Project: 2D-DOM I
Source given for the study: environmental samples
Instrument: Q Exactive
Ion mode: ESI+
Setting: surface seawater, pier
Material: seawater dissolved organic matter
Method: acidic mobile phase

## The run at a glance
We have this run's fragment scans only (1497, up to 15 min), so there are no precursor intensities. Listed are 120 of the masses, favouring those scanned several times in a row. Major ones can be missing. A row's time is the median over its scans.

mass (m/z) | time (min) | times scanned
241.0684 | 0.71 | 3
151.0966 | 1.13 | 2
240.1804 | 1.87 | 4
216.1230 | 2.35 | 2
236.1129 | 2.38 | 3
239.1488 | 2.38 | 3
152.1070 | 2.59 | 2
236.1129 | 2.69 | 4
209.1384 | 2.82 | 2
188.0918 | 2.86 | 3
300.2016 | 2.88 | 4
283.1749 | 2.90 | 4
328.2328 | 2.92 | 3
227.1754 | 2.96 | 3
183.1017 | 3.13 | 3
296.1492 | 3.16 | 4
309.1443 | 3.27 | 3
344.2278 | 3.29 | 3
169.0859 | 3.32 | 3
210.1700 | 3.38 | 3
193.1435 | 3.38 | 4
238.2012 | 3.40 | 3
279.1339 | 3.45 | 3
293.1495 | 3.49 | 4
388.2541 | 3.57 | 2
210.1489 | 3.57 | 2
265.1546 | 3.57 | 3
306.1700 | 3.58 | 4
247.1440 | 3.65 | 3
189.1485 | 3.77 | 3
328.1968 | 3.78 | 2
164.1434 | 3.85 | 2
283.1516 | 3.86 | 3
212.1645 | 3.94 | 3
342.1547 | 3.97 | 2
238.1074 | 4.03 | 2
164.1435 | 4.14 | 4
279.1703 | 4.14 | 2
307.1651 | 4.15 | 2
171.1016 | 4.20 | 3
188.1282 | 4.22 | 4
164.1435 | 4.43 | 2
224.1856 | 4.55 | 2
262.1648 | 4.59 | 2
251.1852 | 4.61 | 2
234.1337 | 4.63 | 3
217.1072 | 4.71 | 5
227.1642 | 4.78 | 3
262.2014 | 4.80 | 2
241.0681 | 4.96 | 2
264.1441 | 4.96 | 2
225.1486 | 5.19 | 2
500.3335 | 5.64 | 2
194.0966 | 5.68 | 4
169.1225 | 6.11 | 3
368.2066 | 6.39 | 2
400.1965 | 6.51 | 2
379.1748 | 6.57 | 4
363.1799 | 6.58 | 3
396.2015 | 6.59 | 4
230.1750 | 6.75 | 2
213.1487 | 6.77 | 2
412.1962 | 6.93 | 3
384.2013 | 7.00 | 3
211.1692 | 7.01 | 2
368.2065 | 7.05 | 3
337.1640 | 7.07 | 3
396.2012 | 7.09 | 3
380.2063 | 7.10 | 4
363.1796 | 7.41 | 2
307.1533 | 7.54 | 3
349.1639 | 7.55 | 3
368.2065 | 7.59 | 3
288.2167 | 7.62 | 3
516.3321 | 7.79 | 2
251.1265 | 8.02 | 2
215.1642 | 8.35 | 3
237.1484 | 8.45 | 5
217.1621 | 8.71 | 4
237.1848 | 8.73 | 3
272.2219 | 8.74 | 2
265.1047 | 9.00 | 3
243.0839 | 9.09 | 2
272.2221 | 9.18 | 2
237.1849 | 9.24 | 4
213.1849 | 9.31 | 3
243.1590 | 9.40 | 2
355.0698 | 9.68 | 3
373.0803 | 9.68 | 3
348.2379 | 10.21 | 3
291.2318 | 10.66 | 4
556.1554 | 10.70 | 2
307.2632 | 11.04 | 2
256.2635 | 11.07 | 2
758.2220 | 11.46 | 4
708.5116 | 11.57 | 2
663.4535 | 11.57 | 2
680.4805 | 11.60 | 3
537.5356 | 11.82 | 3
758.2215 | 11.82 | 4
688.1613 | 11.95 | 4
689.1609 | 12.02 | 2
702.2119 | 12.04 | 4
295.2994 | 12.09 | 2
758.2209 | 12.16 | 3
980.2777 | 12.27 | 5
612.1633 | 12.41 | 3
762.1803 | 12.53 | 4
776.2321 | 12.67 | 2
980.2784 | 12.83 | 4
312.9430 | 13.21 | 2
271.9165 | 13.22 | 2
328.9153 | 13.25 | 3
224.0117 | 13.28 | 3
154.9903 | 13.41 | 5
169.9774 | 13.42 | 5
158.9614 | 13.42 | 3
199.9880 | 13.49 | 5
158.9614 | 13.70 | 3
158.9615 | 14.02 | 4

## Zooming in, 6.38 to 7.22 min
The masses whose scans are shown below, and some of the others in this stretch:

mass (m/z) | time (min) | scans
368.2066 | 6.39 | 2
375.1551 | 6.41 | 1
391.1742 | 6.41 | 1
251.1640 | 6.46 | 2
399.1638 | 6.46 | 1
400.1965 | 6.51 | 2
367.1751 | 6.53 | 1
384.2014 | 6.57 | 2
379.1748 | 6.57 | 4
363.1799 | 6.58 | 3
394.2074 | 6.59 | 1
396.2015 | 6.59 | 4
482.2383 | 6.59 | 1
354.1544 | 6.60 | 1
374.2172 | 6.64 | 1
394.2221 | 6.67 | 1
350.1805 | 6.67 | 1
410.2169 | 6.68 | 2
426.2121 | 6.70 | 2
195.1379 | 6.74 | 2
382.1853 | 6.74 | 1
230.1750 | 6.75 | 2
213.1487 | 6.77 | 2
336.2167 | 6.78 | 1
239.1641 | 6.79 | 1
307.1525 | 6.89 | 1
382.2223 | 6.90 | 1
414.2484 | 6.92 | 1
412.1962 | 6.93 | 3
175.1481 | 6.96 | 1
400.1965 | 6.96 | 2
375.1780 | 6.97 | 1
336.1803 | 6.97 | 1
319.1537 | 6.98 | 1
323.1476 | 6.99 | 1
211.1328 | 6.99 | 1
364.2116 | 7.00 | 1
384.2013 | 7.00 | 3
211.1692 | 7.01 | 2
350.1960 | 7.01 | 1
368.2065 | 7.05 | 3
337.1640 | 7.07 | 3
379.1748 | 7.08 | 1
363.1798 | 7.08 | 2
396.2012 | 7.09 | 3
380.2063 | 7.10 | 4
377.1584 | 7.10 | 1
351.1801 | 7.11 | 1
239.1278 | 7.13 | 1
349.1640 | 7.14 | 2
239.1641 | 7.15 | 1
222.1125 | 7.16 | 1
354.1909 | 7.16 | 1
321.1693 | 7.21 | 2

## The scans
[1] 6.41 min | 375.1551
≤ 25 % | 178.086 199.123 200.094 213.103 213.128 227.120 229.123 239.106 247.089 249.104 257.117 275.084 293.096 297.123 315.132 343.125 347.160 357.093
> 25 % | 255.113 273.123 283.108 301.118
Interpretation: C19H23N2O6+; most likely C19H22N2O6 as [M+H]+. No structure assigned. Estimated probability 0.86.
Assigned peaks: m/z 347.160 C18H23N2O5+ (loss of CO) | m/z 301.118 C16H17N2O4+ (loss of C3H6O2) | m/z 297.123 C17H17N2O3+ (loss of C2H6O3) | m/z 283.108 C16H15N2O3+ (loss of C3H8O3) | m/z 273.123 C15H17N2O3+ | m/z 255.113 C15H15N2O2+ | m/z 239.106 C16H15O2+ | m/z 229.123 C15H17O2+ | m/z 213.128 C15H17O+ | m/z 213.103 C13H13N2O+ | m/z 199.123 C13H15N2+ | m/z 178.086 C10H12NO2+

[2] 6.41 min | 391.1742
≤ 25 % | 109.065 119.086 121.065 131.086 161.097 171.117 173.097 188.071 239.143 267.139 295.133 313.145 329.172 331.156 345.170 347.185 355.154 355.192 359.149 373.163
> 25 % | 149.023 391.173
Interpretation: Losses from the precursor: CH4O to 359.149, 2 H2O to 355.154, CO2 to 347.185, CH2O2 to 345.170. Small ions: 171.117 C13H15+, 131.086 C10H11+, 121.065 C8H9O+, 119.086 C9H11+, 109.065 C7H9O+.

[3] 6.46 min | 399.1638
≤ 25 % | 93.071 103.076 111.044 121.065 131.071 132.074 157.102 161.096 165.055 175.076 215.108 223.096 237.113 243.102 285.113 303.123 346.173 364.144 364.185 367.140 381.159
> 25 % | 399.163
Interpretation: Small ions: 157.102 C12H13+, 131.071 C6H11O3+, 121.065 C8H9O+, 111.044 C6H7O2+, 103.076 C5H11O2+, 93.071 C7H9+.

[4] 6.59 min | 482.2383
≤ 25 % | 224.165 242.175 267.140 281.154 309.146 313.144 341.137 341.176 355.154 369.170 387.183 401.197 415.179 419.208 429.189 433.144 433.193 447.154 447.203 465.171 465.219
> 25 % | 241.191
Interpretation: Losses from the precursor: H2O + NH3 to 447.203.

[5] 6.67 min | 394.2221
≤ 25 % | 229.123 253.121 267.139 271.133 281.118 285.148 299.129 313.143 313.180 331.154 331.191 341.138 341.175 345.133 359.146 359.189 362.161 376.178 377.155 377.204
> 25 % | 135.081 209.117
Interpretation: [M+NH4]+ of C21H28O6; probably Bisphenol A bis(2,3-dihydroxypropyl) ether, CC(C)(c1ccc(OCC(O)CO)cc1)c1ccc(OCC(O)CO)cc1 or a near isomer. Estimated probability 0.88.
Assigned peaks: m/z 341.175 C21H25O4+ (loss of 2 H2O + NH3) | m/z 331.191 C20H27O4+ (loss of CH5NO2) | m/z 331.154 C19H23O5+ | m/z 313.180 C20H25O3+ | m/z 313.143 C19H21O4+ | m/z 299.129 C18H19O4+ | m/z 281.118 C18H17O3+ | m/z 267.139 C18H19O2+ | m/z 229.123 C15H17O2+ | m/z 209.117 C12H17O3+ | m/z 135.081 C9H11O+
Candidates for C21H28O6 [M+NH4]+, with the chance of each: Bisphenol A bis(2,3-dihydroxypropyl) ether, CC(C)(c1ccc(OCC(O)CO)cc1)c1ccc(OCC(O)CO)cc1 (0.44) | other (0.56)

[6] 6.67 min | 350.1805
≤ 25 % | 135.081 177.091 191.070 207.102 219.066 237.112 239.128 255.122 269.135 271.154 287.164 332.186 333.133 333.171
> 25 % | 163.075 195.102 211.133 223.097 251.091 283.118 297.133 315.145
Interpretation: Tentative composition C15H28NO8+. Estimated probability 0.50.
Assigned peaks: m/z 315.145 C15H23O7+ (loss of H2O + NH3) | m/z 283.118 C14H19O6+ | m/z 239.128 C13H19O4+ | m/z 237.112 C13H17O4+ | m/z 223.097 C12H15O4+ | m/z 219.066 C12H11O4+ | m/z 211.133 C12H19O3+ | m/z 207.102 C12H15O3+ | m/z 191.070 C11H11O3+ | m/z 177.091 C11H13O2+ | m/z 163.075 C10H11O2+ | m/z 135.081 C9H11O+

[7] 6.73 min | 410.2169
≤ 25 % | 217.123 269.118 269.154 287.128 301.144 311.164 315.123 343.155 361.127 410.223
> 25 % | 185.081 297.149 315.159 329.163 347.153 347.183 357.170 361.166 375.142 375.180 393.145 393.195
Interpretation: Tentative composition C21H32NO7+. Estimated probability 0.81.
Assigned peaks: m/z 410.223 C21H32NO7+ precursor | m/z 375.180 C21H27O6+ (loss of H2O + NH3) | m/z 361.166 C20H25O6+ | m/z 357.170 C21H25O5+ (loss of 2 H2O + NH3) | m/z 343.155 C20H23O5+ | m/z 329.163 C19H23NO4+• | m/z 315.159 C19H23O4+ | m/z 315.123 C18H19O5+ | m/z 311.164 C20H23O3+ | m/z 301.144 C18H21O4+ | m/z 297.149 C19H21O3+ | m/z 269.154 C18H21O2+ | m/z 217.123 C14H17O2+ | m/z 185.081 C9H13O4+

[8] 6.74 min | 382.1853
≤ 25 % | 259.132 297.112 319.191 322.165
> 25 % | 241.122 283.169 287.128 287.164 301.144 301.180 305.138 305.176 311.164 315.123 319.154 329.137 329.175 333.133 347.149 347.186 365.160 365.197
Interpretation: The ion is C19H28NO7+. Estimated probability 0.99.
Assigned peaks: m/z 365.160 C19H25O7+ (loss of NH3) | m/z 347.149 C19H23O6+ (loss of H2O + NH3) | m/z 333.133 C18H21O6+ | m/z 322.165 C17H24NO5+ (loss of C2H4O2) | m/z 319.154 C18H23O5+ (loss of CH5NO2) | m/z 315.123 C18H19O5+ | m/z 305.176 C18H25O4+ (loss of CH3NO3) | m/z 305.138 C17H21O5+ (loss of C2H7NO2) | m/z 301.144 C18H21O4+ | m/z 297.112 C18H17O4+ | m/z 287.164 C18H23O3+ (loss of CH5NO4) | m/z 287.128 C17H19O4+ | m/z 241.122 C16H17O2+

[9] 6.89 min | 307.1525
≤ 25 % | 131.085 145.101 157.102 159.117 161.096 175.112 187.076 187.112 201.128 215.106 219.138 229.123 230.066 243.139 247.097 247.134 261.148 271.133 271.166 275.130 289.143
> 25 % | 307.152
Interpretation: Losses from the precursor: H2O to 289.143, 2 H2O to 271.133, CH2O2 to 261.148, C6H10O4 to 161.096. Small ions: 159.117 C12H15+, 157.102 C12H13+, 145.101 C11H13+, 131.085 C10H11+.

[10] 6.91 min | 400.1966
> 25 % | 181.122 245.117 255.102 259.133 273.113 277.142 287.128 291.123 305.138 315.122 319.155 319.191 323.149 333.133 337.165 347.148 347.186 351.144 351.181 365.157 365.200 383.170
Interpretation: C19H30NO8+; most likely C19H26O8 as [M+NH4]+. No structure assigned. Estimated probability 0.96.
Assigned peaks: m/z 383.170 C19H27O8+ (loss of NH3) | m/z 351.144 C18H23O7+ | m/z 337.165 C18H25O6+ (loss of CH5NO2) | m/z 323.149 C17H23O6+ (loss of C2H7NO2) | m/z 319.155 C18H23O5+ | m/z 305.138 C17H21O5+ | m/z 291.123 C16H19O5+ | m/z 287.128 C17H19O4+ | m/z 273.113 C16H17O4+ | m/z 259.133 C16H19O3+ | m/z 255.102 C16H15O3+ | m/z 181.122 C11H17O2+

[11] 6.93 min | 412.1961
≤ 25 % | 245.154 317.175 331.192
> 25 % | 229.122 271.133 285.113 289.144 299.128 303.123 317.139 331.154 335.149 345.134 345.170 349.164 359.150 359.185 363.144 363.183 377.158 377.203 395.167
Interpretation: C20H30NO8+; most likely C20H26O8 as [M+NH4]+. No structure assigned. Estimated probability 0.97.
Assigned peaks: m/z 363.144 C19H23O7+ | m/z 359.150 C20H23O6+ (loss of 2 H2O + NH3) | m/z 345.134 C19H21O6+ | m/z 335.149 C18H23O6+ (loss of C2H7NO2) | m/z 331.154 C19H23O5+ | m/z 317.175 C19H25O4+ (loss of CH5NO4) | m/z 317.139 C18H21O5+ | m/z 303.123 C17H19O5+ | m/z 299.128 C18H19O4+ | m/z 289.144 C17H21O4+ | m/z 285.113 C17H17O4+ | m/z 271.133 C17H19O3+ | m/z 245.154 C16H21O2+ | m/z 229.122 C15H17O2+

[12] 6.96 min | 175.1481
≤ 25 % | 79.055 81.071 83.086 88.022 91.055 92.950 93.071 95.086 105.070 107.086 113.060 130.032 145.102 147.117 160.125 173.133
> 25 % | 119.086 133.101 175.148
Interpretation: The ion is C13H19+. Estimated probability 1.00.
Assigned peaks: m/z 175.148 C13H19+ precursor | m/z 147.117 C11H15+ (loss of C2H4) | m/z 133.101 C10H13+ (loss of C3H6) | m/z 119.086 C9H11+ (loss of C4H8) | m/z 107.086 C8H11+ (loss of C5H8) | m/z 105.070 C8H9+ (loss of C5H10) | m/z 95.086 C7H11+ (loss of C6H8) | m/z 93.071 C7H9+ (loss of C6H10) | m/z 91.055 C7H7+ (loss of C6H12) | m/z 81.071 C6H9+ (loss of C7H10)
Candidates for C13H20O [M+H-H2O]+, with the chance of each: 2,5,5-trimethyl-1,3,6,7-tetrahydronaphthalen-2-ol, CC1(O)CC=C2C(=CCCC2(C)C)C1 (0.12) | CC1=CC2=CC(O)CC(C)(C)C2CC1 (in silico) (0.03) | other (0.85)

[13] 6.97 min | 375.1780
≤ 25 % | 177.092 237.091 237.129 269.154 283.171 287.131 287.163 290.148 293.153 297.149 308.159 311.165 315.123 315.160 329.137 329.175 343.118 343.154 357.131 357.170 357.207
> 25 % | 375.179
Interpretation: Tentative composition C19H28NaO6+.

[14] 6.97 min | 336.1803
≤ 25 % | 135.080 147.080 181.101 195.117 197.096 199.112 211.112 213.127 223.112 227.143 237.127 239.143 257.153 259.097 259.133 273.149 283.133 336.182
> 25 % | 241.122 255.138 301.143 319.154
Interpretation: C18H26NO5+; most likely C18H22O5 as [M+NH4]+. No structure assigned. Estimated probability 0.99.
Assigned peaks: m/z 336.182 C18H26NO5+ precursor | m/z 319.154 C18H23O5+ (loss of NH3) | m/z 301.143 C18H21O4+ (loss of H2O + NH3) | m/z 283.133 C18H19O3+ (loss of 2 H2O + NH3) | m/z 273.149 C17H21O3+ (loss of CH5NO2) | m/z 259.133 C16H19O3+ (loss of C2H7NO2) | m/z 259.097 C15H15O4+ | m/z 257.153 C17H21O2+ (loss of CH5NO3) | m/z 255.138 C17H19O2+ | m/z 241.122 C16H17O2+ | m/z 239.143 C17H19O+ | m/z 227.143 C16H19O+ | m/z 213.127 C15H17O+ | m/z 199.112 C14H15O+

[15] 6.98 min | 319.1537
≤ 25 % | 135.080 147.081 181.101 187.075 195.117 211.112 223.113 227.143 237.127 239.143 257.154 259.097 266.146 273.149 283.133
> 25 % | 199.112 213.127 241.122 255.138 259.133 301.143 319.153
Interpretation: Appears at about the same time as scan 14, and the two masses fit one molecule, C18H22O5, as [M+NH4]+ there and [M+H]+ here. That would make the ion C18H23O5+.
Assigned peaks: m/z 319.153 C18H23O5+ precursor | m/z 301.143 C18H21O4+ (loss of H2O) | m/z 283.133 C18H19O3+ (loss of 2 H2O) | m/z 273.149 C17H21O3+ (loss of CH2O2) | m/z 259.133 C16H19O3+ (loss of C2H4O2) | m/z 259.097 C15H15O4+ (loss of C3H8O) | m/z 257.154 C17H21O2+ (loss of CH2O3) | m/z 255.138 C17H19O2+ (loss of CH2O2 + H2O) | m/z 241.122 C16H17O2+ (loss of C2H6O3) | m/z 239.143 C17H19O+ (loss of CH4O4) | m/z 237.127 C17H17O+ | m/z 227.143 C16H19O+ (loss of C2H4O4) | m/z 223.113 C16H15O+ | m/z 213.127 C15H17O+ | m/z 211.112 C15H15O+ | m/z 199.112 C14H15O+ | m/z 195.117 C15H15+ | m/z 187.075 C12H11O2+ | m/z 181.101 C14H13+ | m/z 147.081 C10H11O+ | m/z 135.080 C9H11O+

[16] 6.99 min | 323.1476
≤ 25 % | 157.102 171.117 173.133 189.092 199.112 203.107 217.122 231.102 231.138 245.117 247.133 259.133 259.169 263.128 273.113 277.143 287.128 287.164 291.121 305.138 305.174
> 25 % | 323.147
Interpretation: Losses from the precursor: H2O to 305.138, CH2O2 to 277.143, C2H4O2 to 263.128, CH2O2 + H2O to 259.133. Small ions: 173.133 C13H17+, 171.117 C13H15+, 157.102 C12H13+.

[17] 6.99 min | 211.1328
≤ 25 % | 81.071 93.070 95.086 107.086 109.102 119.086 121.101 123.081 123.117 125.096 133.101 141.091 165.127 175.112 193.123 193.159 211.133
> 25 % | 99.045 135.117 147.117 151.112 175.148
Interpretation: The ion is C12H19O3+. Estimated probability 1.00.
Assigned peaks: m/z 211.133 C12H19O3+ precursor | m/z 193.123 C12H17O2+ (loss of H2O) | m/z 175.112 C12H15O+ (loss of 2 H2O) | m/z 165.127 C11H17O+ (loss of CH2O2) | m/z 151.112 C10H15O+ (loss of C2H4O2) | m/z 147.117 C11H15+ (loss of CH2O2 + H2O) | m/z 141.091 C8H13O2+ (loss of C4H6O) | m/z 135.117 C10H15+ (loss of C2H4O3) | m/z 133.101 C10H13+ (loss of C2H6O3) | m/z 125.096 C8H13O+ (loss of C4H6O2) | m/z 123.117 C9H15+ (loss of C3H4O3) | m/z 123.081 C8H11O+ (loss of C4H8O2) | m/z 121.101 C9H13+ (loss of C3H6O3) | m/z 119.086 C9H11+ (loss of C3H8O3) | m/z 109.102 C8H13+ | m/z 107.086 C8H11+ | m/z 99.045 C5H7O2+ | m/z 95.086 C7H11+ | m/z 93.070 C7H9+ | m/z 81.071 C6H9+

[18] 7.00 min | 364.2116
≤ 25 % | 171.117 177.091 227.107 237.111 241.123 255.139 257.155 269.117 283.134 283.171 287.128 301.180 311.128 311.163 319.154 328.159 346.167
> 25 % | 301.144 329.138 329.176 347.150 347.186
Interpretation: C20H30NO5+; most likely C20H26O5 as [M+NH4]+. No structure assigned.

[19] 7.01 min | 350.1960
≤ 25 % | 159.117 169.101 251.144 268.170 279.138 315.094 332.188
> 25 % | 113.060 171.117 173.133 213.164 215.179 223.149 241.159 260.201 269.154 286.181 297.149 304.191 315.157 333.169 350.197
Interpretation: The ion is C19H28NO5+. Estimated probability 0.99.
Assigned peaks: m/z 350.197 C19H28NO5+ precursor | m/z 304.191 C18H26NO3+ (loss of CH2O2) | m/z 297.149 C19H21O3+ (loss of 2 H2O + NH3) | m/z 286.181 C18H24NO2+ (loss of CH2O2 + H2O) | m/z 279.138 C19H19O2+ | m/z 269.154 C18H21O2+ | m/z 268.170 C18H22NO+ | m/z 260.201 C17H26NO+ (loss of C2H2O4) | m/z 251.144 C18H19O+ | m/z 241.159 C17H21O+ | m/z 223.149 C17H19+ | m/z 215.179 C16H23+ | m/z 213.164 C16H21+ | m/z 173.133 C13H17+ | m/z 171.117 C13H15+ | m/z 169.101 C13H13+ | m/z 159.117 C12H15+ | m/z 113.060 C6H9O2+

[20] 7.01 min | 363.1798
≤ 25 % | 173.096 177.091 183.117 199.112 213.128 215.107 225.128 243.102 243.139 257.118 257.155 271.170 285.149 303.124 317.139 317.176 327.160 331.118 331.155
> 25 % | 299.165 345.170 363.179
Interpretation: The ion is C20H27O6+. Estimated probability 1.00.
Assigned peaks: m/z 363.179 C20H27O6+ precursor | m/z 345.170 C20H25O5+ (loss of H2O) | m/z 331.155 C19H23O5+ (loss of CH4O) | m/z 327.160 C20H23O4+ (loss of 2 H2O) | m/z 317.176 C19H25O4+ (loss of CH2O2) | m/z 317.139 C18H21O5+ (loss of C2H6O) | m/z 303.124 C17H19O5+ (loss of C3H8O) | m/z 299.165 C19H23O3+ (loss of CH2O2 + H2O) | m/z 285.149 C18H21O3+ (loss of C2H6O3) | m/z 271.170 C18H23O2+ (loss of C2H4O4) | m/z 257.155 C17H21O2+ | m/z 257.118 C16H17O3+ | m/z 243.139 C16H19O2+ | m/z 243.102 C15H15O3+ | m/z 225.128 C16H17O+ | m/z 215.107 C14H15O2+ | m/z 213.128 C15H17O+ | m/z 199.112 C14H15O+ | m/z 183.117 C14H15+ | m/z 177.091 C11H13O2+ | m/z 173.096 C12H13O+

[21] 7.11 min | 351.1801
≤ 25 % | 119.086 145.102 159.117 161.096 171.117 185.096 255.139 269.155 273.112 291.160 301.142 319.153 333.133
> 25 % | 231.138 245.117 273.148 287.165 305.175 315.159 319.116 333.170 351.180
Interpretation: The ion is C19H27O6+. Estimated probability 1.00.
Assigned peaks: m/z 351.180 C19H27O6+ precursor | m/z 333.170 C19H25O5+ (loss of H2O) | m/z 315.159 C19H23O4+ (loss of 2 H2O) | m/z 305.175 C18H25O4+ (loss of CH2O2) | m/z 291.160 C17H23O4+ (loss of C2H4O2) | m/z 287.165 C18H23O3+ (loss of CH2O2 + H2O) | m/z 273.148 C17H21O3+ (loss of C2H6O3) | m/z 273.112 C16H17O4+ | m/z 269.155 C18H21O2+ | m/z 255.139 C17H19O2+ | m/z 245.117 C15H17O3+ | m/z 231.138 C15H19O2+ | m/z 185.096 C13H13O+ | m/z 171.117 C13H15+ | m/z 161.096 C11H13O+ | m/z 159.117 C12H15+ | m/z 145.102 C11H13+ | m/z 119.086 C9H11+

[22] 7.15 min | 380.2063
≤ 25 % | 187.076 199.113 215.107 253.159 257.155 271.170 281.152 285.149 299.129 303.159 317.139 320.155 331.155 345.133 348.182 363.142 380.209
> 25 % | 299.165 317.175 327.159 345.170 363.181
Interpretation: C20H30NO6+; most likely C20H26O6 as [M+NH4]+. No structure assigned. Estimated probability 0.95.
Assigned peaks: m/z 380.209 C20H30NO6+ precursor | m/z 363.181 C20H27O6+ (loss of NH3) | m/z 348.182 C19H26NO5+ (loss of CH4O) | m/z 345.170 C20H25O5+ (loss of H2O + NH3) | m/z 331.155 C19H23O5+ | m/z 327.159 C20H23O4+ (loss of 2 H2O + NH3) | m/z 317.175 C19H25O4+ (loss of CH5NO2) | m/z 317.139 C18H21O5+ | m/z 303.159 C18H23O4+ (loss of C2H7NO2) | m/z 299.165 C19H23O3+ | m/z 299.129 C18H19O4+ | m/z 285.149 C18H21O3+ | m/z 271.170 C18H23O2+ | m/z 257.155 C17H21O2+ | m/z 253.159 C18H21O+ | m/z 215.107 C14H15O2+ | m/z 199.113 C14H15O+ | m/z 187.076 C12H11O2+

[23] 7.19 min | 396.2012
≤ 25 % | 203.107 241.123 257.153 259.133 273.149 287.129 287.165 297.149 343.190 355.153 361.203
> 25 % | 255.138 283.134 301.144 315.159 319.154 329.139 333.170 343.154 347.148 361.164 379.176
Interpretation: C20H30NO7+; most likely C20H26O7 as [M+NH4]+. No structure assigned. Estimated probability 0.95.
Assigned peaks: m/z 379.176 C20H27O7+ (loss of NH3) | m/z 361.164 C20H25O6+ (loss of H2O + NH3) | m/z 343.154 C20H23O5+ (loss of 2 H2O + NH3) | m/z 333.170 C19H25O5+ (loss of CH5NO2) | m/z 329.139 C19H21O5+ | m/z 319.154 C18H23O5+ (loss of C2H7NO2) | m/z 315.159 C19H23O4+ | m/z 301.144 C18H21O4+ | m/z 297.149 C19H21O3+ | m/z 287.165 C18H23O3+ | m/z 287.129 C17H19O4+ | m/z 283.134 C18H19O3+ | m/z 273.149 C17H21O3+ | m/z 259.133 C16H19O3+ | m/z 255.138 C17H19O2+ | m/z 203.107 C13H15O2+

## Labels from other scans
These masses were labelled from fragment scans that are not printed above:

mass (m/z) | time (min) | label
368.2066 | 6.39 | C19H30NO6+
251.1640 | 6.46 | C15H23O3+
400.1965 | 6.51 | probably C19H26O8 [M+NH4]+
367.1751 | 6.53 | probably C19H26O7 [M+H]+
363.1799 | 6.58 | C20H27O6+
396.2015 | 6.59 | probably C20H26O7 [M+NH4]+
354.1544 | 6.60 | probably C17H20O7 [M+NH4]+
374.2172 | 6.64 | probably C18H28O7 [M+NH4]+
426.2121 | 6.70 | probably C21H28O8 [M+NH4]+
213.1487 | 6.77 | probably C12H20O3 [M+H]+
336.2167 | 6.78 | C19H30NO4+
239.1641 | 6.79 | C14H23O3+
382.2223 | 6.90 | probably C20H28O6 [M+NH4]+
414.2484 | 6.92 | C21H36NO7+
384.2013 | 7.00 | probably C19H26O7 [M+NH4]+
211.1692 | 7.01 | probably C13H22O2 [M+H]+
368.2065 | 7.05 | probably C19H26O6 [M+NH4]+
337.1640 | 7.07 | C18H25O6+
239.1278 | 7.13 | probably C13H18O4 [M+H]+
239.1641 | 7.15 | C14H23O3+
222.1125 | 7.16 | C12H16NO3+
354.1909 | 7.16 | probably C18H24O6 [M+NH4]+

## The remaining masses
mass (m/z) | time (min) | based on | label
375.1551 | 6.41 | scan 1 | probably C19H22N2O6 [M+H]+
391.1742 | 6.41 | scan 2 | unassigned
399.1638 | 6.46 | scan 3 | unassigned
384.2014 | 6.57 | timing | probably [M+NH4]+ of the molecule that gives 367.1751 (C19H26O7)
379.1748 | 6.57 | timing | probably [M+H]+ of the molecule that gives 396.2015 (C20H26O7)
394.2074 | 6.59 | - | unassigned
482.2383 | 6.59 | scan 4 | unassigned
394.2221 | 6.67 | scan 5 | likely Bisphenol A bis(2,3-dihydroxypropyl) ether or an isomer, C21H28O6 [M+NH4]+, usually a lab contaminant
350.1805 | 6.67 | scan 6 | tentatively C15H28NO8+
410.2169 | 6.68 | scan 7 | tentatively C21H32NO7+
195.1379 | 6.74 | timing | probably [M+H-H2O]+ of the molecule that gives 213.1487 (C12H20O3)
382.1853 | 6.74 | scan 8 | C19H28NO7+
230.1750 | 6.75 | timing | probably [M+NH4]+ of the molecule that gives 213.1487 (C12H20O3)
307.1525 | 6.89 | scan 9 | unassigned
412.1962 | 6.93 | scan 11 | probably C20H26O8 [M+NH4]+
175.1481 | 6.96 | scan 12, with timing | probably [M+H-2H2O]+ of the molecule that gives 211.1692 (C13H22O2)
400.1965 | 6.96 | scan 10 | probably C19H26O8 [M+NH4]+
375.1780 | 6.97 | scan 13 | tentatively C19H28NaO6+
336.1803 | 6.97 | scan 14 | probably C18H22O5 [M+NH4]+
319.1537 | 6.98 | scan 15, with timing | probably [M+H]+ of the molecule that gives 336.1803 (C18H22O5)
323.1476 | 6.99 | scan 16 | unassigned
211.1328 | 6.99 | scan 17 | C12H19O3+
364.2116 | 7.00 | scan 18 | probably C20H26O5 [M+NH4]+
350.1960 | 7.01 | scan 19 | C19H28NO5+
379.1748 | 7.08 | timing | probably [M+H]+ of the molecule that gives 396.2012 (C20H26O7)
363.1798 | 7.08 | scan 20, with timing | probably [M+H]+ of the molecule that gives 380.2063 (C20H26O6)
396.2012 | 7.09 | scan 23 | probably C20H26O7 [M+NH4]+
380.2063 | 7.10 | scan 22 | probably C20H26O6 [M+NH4]+
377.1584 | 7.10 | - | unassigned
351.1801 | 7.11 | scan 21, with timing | probably [M+H]+ of the molecule that gives 368.2065 (C19H26O6)
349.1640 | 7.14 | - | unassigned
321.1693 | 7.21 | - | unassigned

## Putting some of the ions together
- At 6.53 min, 2 masses probably come from one molecule, C19H26O7: 367.1751 [M+H]+ and 384.2014 [M+NH4]+.
- At 6.59 min, 2 masses probably come from one molecule, C20H26O7: 396.2015 [M+NH4]+ and 379.1748 [M+H]+.
- At 6.77 min, 3 masses probably come from one molecule, C12H20O3: 213.1487 [M+H]+, 230.1750 [M+NH4]+ and 195.1379 [M+H-H2O]+.
- At 6.97 min, 2 masses probably come from one molecule, C18H22O5: 336.1803 [M+NH4]+ and 319.1537 [M+H]+.
- At 7.01 min, 2 masses probably come from one molecule, C13H22O2: 211.1692 [M+H]+ and 175.1481 [M+H-2H2O]+.
- At 7.05 min, 2 masses probably come from one molecule, C19H26O6: 368.2065 [M+NH4]+ and 351.1801 [M+H]+.
- At 7.09 min, 2 masses probably come from one molecule, C20H26O7: 396.2012 [M+NH4]+ and 379.1748 [M+H]+.
- At 7.10 min, 2 masses probably come from one molecule, C20H26O6: 380.2063 [M+NH4]+ and 363.1798 [M+H]+.